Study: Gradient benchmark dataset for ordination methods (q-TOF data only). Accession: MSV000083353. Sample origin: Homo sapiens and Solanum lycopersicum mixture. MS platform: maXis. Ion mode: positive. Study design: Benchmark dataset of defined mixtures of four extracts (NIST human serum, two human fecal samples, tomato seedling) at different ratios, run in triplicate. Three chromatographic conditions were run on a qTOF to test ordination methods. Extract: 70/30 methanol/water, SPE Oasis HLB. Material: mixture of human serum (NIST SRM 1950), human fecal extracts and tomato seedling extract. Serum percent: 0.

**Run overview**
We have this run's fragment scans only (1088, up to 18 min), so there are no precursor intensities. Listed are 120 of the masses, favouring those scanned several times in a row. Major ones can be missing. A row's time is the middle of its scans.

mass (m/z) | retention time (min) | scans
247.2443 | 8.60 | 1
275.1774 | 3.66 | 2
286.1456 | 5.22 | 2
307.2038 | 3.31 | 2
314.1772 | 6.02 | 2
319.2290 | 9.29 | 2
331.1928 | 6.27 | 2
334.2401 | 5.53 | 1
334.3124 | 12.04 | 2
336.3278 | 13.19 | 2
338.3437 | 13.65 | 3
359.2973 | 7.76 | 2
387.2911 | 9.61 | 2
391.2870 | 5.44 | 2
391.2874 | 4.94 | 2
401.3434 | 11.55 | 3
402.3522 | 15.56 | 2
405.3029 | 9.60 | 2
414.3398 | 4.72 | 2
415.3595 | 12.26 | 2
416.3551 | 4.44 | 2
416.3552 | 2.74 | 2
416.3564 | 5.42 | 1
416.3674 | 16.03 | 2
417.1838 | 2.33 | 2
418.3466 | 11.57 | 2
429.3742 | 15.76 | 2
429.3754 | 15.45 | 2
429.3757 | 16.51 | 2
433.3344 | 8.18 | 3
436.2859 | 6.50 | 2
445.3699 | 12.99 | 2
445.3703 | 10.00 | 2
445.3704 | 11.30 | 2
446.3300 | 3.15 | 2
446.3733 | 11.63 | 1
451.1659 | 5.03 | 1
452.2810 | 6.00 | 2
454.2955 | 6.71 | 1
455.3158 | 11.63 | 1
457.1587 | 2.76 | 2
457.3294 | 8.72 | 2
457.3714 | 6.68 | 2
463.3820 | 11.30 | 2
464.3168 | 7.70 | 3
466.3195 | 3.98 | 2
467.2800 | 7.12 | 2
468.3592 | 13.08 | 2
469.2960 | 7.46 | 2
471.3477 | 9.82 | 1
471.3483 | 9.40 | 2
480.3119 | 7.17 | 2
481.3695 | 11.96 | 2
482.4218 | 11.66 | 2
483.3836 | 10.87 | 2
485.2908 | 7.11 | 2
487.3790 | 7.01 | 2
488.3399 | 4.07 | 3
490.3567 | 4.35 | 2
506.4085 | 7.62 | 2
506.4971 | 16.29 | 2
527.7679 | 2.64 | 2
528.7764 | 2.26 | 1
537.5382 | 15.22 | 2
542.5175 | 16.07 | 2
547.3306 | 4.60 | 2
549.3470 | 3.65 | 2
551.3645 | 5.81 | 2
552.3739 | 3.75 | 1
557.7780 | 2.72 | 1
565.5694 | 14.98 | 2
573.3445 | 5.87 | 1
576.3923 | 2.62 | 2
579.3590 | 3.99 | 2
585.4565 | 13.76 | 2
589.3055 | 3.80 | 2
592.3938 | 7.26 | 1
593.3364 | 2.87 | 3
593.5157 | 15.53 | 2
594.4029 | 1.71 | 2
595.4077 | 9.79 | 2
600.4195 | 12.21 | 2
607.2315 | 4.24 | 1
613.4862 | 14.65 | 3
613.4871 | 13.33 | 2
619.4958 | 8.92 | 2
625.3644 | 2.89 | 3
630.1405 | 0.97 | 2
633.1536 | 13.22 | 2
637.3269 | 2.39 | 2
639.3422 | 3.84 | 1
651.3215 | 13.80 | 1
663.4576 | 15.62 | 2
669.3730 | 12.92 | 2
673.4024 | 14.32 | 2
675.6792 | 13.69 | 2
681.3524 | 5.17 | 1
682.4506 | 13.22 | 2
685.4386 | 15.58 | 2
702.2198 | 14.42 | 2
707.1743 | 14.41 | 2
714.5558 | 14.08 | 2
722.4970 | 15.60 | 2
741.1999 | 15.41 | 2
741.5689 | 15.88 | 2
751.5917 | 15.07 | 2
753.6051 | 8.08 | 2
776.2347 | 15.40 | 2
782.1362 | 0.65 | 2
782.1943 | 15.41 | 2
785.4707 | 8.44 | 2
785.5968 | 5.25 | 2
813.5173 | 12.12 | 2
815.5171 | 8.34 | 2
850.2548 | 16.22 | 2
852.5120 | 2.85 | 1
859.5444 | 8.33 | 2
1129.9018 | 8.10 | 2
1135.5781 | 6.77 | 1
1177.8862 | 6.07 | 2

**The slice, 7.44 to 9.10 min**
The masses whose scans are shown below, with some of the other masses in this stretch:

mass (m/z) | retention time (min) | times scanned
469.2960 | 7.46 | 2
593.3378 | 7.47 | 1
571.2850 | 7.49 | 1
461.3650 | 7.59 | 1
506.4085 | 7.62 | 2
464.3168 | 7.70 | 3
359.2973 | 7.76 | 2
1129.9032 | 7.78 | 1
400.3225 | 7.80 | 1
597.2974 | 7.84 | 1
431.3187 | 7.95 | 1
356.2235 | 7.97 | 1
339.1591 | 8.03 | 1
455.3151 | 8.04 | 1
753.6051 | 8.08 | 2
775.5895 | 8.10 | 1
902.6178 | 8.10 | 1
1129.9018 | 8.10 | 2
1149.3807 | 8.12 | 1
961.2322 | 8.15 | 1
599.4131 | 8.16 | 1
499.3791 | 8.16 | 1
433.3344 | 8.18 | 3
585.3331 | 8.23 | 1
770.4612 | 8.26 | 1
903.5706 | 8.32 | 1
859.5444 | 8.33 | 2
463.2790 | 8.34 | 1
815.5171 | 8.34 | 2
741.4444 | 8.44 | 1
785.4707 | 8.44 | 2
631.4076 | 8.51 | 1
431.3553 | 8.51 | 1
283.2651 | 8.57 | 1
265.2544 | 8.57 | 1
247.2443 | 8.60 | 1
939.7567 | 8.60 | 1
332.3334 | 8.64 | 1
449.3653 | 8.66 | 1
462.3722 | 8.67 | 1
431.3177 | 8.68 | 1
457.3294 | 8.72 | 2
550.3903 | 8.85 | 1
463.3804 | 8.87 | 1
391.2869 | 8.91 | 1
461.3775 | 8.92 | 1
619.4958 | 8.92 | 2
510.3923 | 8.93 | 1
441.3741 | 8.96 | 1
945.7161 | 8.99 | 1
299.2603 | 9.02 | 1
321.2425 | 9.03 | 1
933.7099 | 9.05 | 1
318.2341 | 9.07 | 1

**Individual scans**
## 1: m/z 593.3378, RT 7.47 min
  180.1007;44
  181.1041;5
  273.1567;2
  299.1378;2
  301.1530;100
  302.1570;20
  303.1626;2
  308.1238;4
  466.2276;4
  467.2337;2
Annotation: C33H45N4O6+; most likely C33H44N4O6 as [M+H]+. No structure assigned. (p = 0.99).
Fragment ions:
  180.1007 = C8H12N4O+•
  301.1530 = C14H23NO6+•

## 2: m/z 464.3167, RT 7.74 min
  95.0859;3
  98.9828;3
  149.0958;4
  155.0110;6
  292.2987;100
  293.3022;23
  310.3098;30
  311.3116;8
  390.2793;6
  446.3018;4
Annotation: C23H47NO6P+; most likely C23H46NO6P as [M+H]+. No structure assigned. (p = 0.99). Class: Glycerophospholipids.
Fragment ions:
  149.0958 = C10H13O+
  155.0110 = C3H8O5P+
  292.2987 = C20H38N+
  310.3098 = C20H40NO+
  446.3018 = C23H45NO5P+
Structure candidates for C23H46NO6P [M+H]+, most likely first:
  CCCCCC=CCC=CCCCCCCCCNCCOP(=O)(O)OCC(O)CO (in silico) 14%
  not listed 86%

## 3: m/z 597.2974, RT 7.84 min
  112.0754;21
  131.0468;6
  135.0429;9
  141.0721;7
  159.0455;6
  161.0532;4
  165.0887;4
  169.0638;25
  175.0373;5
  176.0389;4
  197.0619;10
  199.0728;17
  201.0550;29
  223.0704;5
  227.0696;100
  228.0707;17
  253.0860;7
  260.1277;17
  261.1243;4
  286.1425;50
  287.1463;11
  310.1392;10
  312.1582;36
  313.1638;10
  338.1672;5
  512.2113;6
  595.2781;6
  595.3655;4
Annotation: C36H41N2O6+; most likely C36H40N2O6 as [M+H]+. No structure assigned. (p = 0.96).
Fragment ions:
  112.0754 = C6H10NO+
  201.0550 = C12H9O3+
  223.0704 = C10H11N2O4+
  227.0696 = C14H11O3+
  253.0860 = C16H13O3+
  260.1277 = C15H18NO3+
  286.1425 = C17H20NO3+
  312.1582 = C19H22NO3+
Structure candidates for C36H40N2O6 [M+H]+, most likely first:
  O=C(C1C=CC(C=Cc2ccc3c(c2)OCO3)C(C=Cc2ccc3c(c2)OCO3)C1C(=O)N1CCCCC1)N1CCCCC1 7%
  Pipercyclobutanamide B, O=C(C=CC1C(C=CC=Cc2ccc3c(c2)OCO3)C(C(=O)N2CCCCC2)C1c1ccc2c(c1)OCO2)N1CCCCC1 5%
  O=C(C=CC1C(C=Cc2ccc3c(c2)OCO3)C(C=Cc2ccc3c(c2)OCO3)C1C(=O)N1CCCCC1)N1CCCCC1 4%
  O=C(C=CC1C(C=Cc2ccc3c(c2)OCO3)C(C=CC(=O)N2CCCCC2)C1c1ccc2c(c1)OCO2)N1CCCCC1 (in silico) 4%
  not listed 80%

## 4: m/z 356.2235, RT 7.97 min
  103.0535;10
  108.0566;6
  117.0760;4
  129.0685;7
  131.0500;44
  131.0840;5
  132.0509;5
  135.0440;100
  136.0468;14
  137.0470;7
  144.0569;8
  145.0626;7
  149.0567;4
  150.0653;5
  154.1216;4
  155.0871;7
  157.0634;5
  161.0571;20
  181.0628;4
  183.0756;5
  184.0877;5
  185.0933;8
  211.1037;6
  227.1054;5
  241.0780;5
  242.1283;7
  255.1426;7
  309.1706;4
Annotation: Composition C22H30NO3+; not identified further. (p = 0.98).
Fragment ions:
  103.0535 = C8H7+
  131.0500 = C9H7O+
  135.0440 = C8H7O2+

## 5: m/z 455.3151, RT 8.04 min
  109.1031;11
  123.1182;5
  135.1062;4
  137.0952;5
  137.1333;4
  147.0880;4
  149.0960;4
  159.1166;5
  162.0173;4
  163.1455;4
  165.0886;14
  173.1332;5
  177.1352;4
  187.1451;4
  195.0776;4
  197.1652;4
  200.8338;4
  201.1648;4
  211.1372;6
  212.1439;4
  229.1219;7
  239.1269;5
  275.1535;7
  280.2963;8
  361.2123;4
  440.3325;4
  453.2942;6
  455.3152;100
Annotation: Best ion formula, uncertain: C27H44NaO4+. Another ion of the same compound would help confirm this.

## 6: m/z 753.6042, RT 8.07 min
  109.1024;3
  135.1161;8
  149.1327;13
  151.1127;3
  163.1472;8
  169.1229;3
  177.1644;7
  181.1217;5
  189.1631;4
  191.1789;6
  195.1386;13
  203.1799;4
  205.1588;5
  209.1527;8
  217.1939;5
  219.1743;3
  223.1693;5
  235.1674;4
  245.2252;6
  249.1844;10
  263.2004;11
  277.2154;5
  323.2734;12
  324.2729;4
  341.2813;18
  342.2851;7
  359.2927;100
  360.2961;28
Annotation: Composition C48H81O6+; not identified further.

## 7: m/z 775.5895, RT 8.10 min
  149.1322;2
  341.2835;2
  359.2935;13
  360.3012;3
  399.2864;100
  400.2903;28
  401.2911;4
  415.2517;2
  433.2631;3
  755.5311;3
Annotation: Composition C48H80NaO6+; not identified further. (p = 1.00).
Fragment ions:
  399.2864 = C24H40NaO3+

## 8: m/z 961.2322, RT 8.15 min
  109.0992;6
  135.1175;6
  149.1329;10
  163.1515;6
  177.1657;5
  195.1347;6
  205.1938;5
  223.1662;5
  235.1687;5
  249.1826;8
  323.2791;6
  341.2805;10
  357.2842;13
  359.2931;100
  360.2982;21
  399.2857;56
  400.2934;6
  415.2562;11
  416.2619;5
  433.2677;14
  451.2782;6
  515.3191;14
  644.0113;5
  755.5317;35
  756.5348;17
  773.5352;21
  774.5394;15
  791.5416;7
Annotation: Small ions: 149.1329 C11H17+, 135.1175 C10H15+.

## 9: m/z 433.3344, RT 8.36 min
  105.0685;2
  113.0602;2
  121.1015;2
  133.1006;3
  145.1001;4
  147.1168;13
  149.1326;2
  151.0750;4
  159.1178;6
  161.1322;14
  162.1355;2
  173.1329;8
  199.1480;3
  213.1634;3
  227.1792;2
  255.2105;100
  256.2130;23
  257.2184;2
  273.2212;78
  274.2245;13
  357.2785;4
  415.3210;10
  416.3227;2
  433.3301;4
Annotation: Composition C27H45O4+; not identified further. (p = 1.00).
Fragment ions:
  147.1168 = C11H15+
  159.1178 = C12H15+
  161.1322 = C12H17+
  173.1329 = C13H17+
  255.2105 = C19H27+
  273.2212 = C19H29O+
  415.3210 = C27H43O3+
  433.3301 = precursor

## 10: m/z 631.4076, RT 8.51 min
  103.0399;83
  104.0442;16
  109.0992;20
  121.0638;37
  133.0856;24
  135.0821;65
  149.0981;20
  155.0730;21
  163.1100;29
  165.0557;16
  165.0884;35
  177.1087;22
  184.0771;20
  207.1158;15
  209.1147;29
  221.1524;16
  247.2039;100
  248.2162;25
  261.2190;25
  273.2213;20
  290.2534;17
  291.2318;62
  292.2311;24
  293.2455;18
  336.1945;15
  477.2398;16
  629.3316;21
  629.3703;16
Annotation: Best ion formula, uncertain: C33H59O11+. A better scan would help confirm this.

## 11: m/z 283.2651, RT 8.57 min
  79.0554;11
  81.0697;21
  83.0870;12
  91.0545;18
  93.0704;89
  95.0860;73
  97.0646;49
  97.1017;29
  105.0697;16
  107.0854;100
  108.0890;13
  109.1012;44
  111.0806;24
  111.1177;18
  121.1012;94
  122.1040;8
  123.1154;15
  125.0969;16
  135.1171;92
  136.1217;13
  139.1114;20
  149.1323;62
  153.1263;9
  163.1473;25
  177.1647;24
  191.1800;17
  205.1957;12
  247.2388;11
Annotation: Composition C18H35O2+; not identified further. (p = 1.00).
Fragment ions:
  81.0697 = C6H9+
  91.0545 = C7H7+
  93.0704 = C7H9+
  95.0860 = C7H11+
  97.0646 = C6H9O+
  97.1017 = C7H13+
  105.0697 = C8H9+
  107.0854 = C8H11+
  109.1012 = C8H13+
  111.0806 = C7H11O+
  111.1177 = C8H15+
  121.1012 = C9H13+
  125.0969 = C8H13O+
  135.1171 = C10H15+
  139.1114 = C9H15O+
  149.1323 = C11H17+
  205.1957 = C15H25+

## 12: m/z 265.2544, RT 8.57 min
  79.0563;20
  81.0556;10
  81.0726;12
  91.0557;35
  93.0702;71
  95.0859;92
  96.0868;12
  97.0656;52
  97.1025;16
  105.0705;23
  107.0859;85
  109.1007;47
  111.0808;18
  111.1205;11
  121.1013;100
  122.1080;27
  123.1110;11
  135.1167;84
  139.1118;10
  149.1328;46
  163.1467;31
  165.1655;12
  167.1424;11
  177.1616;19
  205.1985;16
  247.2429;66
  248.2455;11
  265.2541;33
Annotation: Composition C18H33O+; not identified further. (p = 1.00).
Fragment ions:
  93.0702 = C7H9+
  95.0859 = C7H11+
  97.0656 = C6H9O+
  105.0705 = C8H9+
  107.0859 = C8H11+
  109.1007 = C8H13+
  111.0808 = C7H11O+
  121.1013 = C9H13+
  135.1167 = C10H15+
  139.1118 = C9H15O+
  149.1328 = C11H17+
  167.1424 = C11H19O+
  247.2429 = C18H31+
  265.2541 = precursor

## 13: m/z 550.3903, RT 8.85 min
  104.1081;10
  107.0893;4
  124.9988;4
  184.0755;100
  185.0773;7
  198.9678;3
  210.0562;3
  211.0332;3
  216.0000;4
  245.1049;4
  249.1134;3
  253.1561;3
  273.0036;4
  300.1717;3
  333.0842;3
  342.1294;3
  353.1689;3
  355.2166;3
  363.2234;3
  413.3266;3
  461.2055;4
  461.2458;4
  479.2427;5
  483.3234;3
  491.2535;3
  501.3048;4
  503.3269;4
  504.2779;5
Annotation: Tentatively the lipid LPC 20:1 (C28H56NO7P, [M+H]+). (p = 0.58).
Fragment ions:
  184.0755 = C12H10NO+

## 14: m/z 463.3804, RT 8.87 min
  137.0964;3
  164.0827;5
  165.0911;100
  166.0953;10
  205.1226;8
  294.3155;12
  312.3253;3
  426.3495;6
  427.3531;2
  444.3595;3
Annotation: C29H51O4+; most likely C29H50O4 as [M+H]+. No structure assigned. (p = 0.77).
Fragment ions:
  165.0911 = C10H13O2+
  205.1226 = C13H17O2+

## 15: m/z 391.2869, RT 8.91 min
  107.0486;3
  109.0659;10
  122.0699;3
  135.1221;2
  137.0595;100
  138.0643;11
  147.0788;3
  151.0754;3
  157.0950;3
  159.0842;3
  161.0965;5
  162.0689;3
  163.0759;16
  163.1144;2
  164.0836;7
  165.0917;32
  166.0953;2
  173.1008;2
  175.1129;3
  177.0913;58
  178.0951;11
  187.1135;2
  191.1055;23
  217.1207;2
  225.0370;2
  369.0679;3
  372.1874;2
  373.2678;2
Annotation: C24H39O4+; most likely C24H38O4 as [M+H]+. No structure assigned. (p = 0.78).
Fragment ions:
  137.0595 = C8H9O2+
  161.0965 = C11H13O+
  163.0759 = C10H11O2+
  165.0917 = C10H13O2+
  177.0913 = C11H13O2+
Structure candidates for C24H38O4 [M+H]+, most likely first:
  Cc1cc(O)cc2c1OC(C)(CCCC(C)CCCC(C)CCC(=O)O)CC2 (in silico) 10%
  not listed 90%

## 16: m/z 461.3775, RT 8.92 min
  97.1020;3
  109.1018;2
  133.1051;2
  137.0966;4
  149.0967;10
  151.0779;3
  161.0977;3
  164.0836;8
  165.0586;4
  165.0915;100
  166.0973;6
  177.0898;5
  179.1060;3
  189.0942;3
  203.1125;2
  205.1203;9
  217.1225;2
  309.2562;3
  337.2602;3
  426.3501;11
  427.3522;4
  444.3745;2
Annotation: Best ion formula, uncertain: C28H49N2O3+. (p = 0.59).
Fragment ions:
  137.0966 = C9H13O+
  149.0967 = C10H13O+
  165.0915 = C10H13O2+

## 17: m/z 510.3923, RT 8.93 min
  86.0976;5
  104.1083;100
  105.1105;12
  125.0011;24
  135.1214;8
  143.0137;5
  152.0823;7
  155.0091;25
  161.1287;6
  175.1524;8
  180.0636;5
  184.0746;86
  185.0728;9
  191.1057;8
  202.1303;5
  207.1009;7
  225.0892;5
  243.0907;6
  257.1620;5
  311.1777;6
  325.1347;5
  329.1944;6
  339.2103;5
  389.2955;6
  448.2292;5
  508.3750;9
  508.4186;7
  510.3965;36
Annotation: Composition C26H57NO6P+; not identified further. A better scan would help confirm this.

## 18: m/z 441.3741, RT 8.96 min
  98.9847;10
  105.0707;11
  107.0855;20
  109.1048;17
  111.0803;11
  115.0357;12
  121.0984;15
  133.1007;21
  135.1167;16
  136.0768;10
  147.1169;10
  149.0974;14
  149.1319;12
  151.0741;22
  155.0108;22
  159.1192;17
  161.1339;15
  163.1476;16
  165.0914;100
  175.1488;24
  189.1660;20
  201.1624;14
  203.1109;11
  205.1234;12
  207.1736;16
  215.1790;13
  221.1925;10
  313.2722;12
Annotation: Best ion formula, uncertain: C30H49O2+. (p = 0.55).
Fragment ions:
  105.0707 = C8H9+
  107.0855 = C8H11+
  111.0803 = C7H11O+
  133.1007 = C10H13+
  135.1167 = C10H15+
  147.1169 = C11H15+
  149.1319 = C11H17+
  163.1476 = C12H19+
  165.0914 = C10H13O2+
  175.1488 = C13H19+
  205.1234 = C13H17O2+
  207.1736 = C14H23O+
  215.1790 = C16H23+

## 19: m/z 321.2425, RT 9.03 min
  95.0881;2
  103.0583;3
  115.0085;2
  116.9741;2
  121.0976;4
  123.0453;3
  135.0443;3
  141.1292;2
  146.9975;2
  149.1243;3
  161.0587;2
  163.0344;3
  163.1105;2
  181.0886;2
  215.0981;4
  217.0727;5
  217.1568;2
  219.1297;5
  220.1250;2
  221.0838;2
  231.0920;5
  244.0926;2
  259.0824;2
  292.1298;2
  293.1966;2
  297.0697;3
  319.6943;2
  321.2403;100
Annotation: Best ion formula, uncertain: C18H34NaO3+. A better scan would help confirm this.

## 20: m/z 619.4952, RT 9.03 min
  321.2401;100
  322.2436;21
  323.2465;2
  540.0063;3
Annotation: Best ion formula, uncertain: C36H68NaO6+. (p = 0.82).
Fragment ions:
  321.2401 = C18H34NaO3+

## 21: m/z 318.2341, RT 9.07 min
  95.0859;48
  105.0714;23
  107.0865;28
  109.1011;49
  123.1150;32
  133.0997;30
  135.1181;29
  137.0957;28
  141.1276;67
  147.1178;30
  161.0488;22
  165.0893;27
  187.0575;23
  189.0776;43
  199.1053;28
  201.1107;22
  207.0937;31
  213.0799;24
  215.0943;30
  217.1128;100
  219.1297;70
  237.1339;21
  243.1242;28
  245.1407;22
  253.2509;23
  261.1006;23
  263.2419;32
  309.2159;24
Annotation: Small ions: 109.1011 C8H13+, 95.0859 C7H11+.

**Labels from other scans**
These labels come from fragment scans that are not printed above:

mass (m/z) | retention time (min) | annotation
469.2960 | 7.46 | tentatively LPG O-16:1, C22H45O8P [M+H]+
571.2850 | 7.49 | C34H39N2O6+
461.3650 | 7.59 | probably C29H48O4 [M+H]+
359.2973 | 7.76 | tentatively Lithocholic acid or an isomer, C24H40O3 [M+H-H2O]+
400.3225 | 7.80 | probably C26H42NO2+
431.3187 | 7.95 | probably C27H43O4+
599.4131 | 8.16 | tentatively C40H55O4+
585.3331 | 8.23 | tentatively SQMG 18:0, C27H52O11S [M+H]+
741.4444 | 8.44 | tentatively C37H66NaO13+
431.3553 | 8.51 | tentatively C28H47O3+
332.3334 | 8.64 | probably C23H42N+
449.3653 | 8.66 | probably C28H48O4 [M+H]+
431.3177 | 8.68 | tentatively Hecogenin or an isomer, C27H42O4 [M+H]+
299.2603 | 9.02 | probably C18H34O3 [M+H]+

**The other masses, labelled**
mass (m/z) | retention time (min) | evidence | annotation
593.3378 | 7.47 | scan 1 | probably C33H44N4O6 [M+H]+
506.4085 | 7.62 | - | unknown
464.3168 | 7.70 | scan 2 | probably C23H46NO6P [M+H]+
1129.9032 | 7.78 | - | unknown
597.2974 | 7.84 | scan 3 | probably C36H40N2O6 [M+H]+
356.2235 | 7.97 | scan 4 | C22H30NO3+
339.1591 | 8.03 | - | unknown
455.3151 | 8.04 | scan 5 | tentatively C27H44NaO4+
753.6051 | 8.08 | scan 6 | probably C48H81O6+
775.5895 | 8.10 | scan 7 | C48H80NaO6+
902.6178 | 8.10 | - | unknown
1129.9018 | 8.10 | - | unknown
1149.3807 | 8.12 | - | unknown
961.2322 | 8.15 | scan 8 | unknown
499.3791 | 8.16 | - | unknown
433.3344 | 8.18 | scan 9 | C27H45O4+
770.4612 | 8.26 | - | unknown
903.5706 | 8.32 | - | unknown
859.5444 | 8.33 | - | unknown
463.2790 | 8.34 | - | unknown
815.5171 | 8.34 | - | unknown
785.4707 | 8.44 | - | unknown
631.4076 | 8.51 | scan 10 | tentatively C33H59O11+
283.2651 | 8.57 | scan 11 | C18H35O2+
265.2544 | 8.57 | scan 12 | C18H33O+
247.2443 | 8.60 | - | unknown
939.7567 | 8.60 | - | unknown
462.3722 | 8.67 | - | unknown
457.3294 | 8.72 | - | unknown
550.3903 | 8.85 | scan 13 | tentatively LPC 20:1, C28H56NO7P [M+H]+
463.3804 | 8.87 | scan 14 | probably C29H50O4 [M+H]+
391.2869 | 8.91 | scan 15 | probably C24H38O4 [M+H]+
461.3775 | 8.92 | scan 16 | tentatively C28H49N2O3+
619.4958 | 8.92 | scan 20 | tentatively C36H68NaO6+
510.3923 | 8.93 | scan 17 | probably C26H57NO6P+
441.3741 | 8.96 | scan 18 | tentatively C30H49O2+
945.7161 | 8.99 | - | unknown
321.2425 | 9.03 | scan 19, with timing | probably [M+Na]+ of the molecule that gives 299.2603 (C18H34O3)
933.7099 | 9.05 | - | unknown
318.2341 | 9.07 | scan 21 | unknown

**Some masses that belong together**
- At 9.02 min, 2 masses probably come from one molecule, C18H34O3: 299.2603 [M+H]+ and 321.2425 [M+Na]+.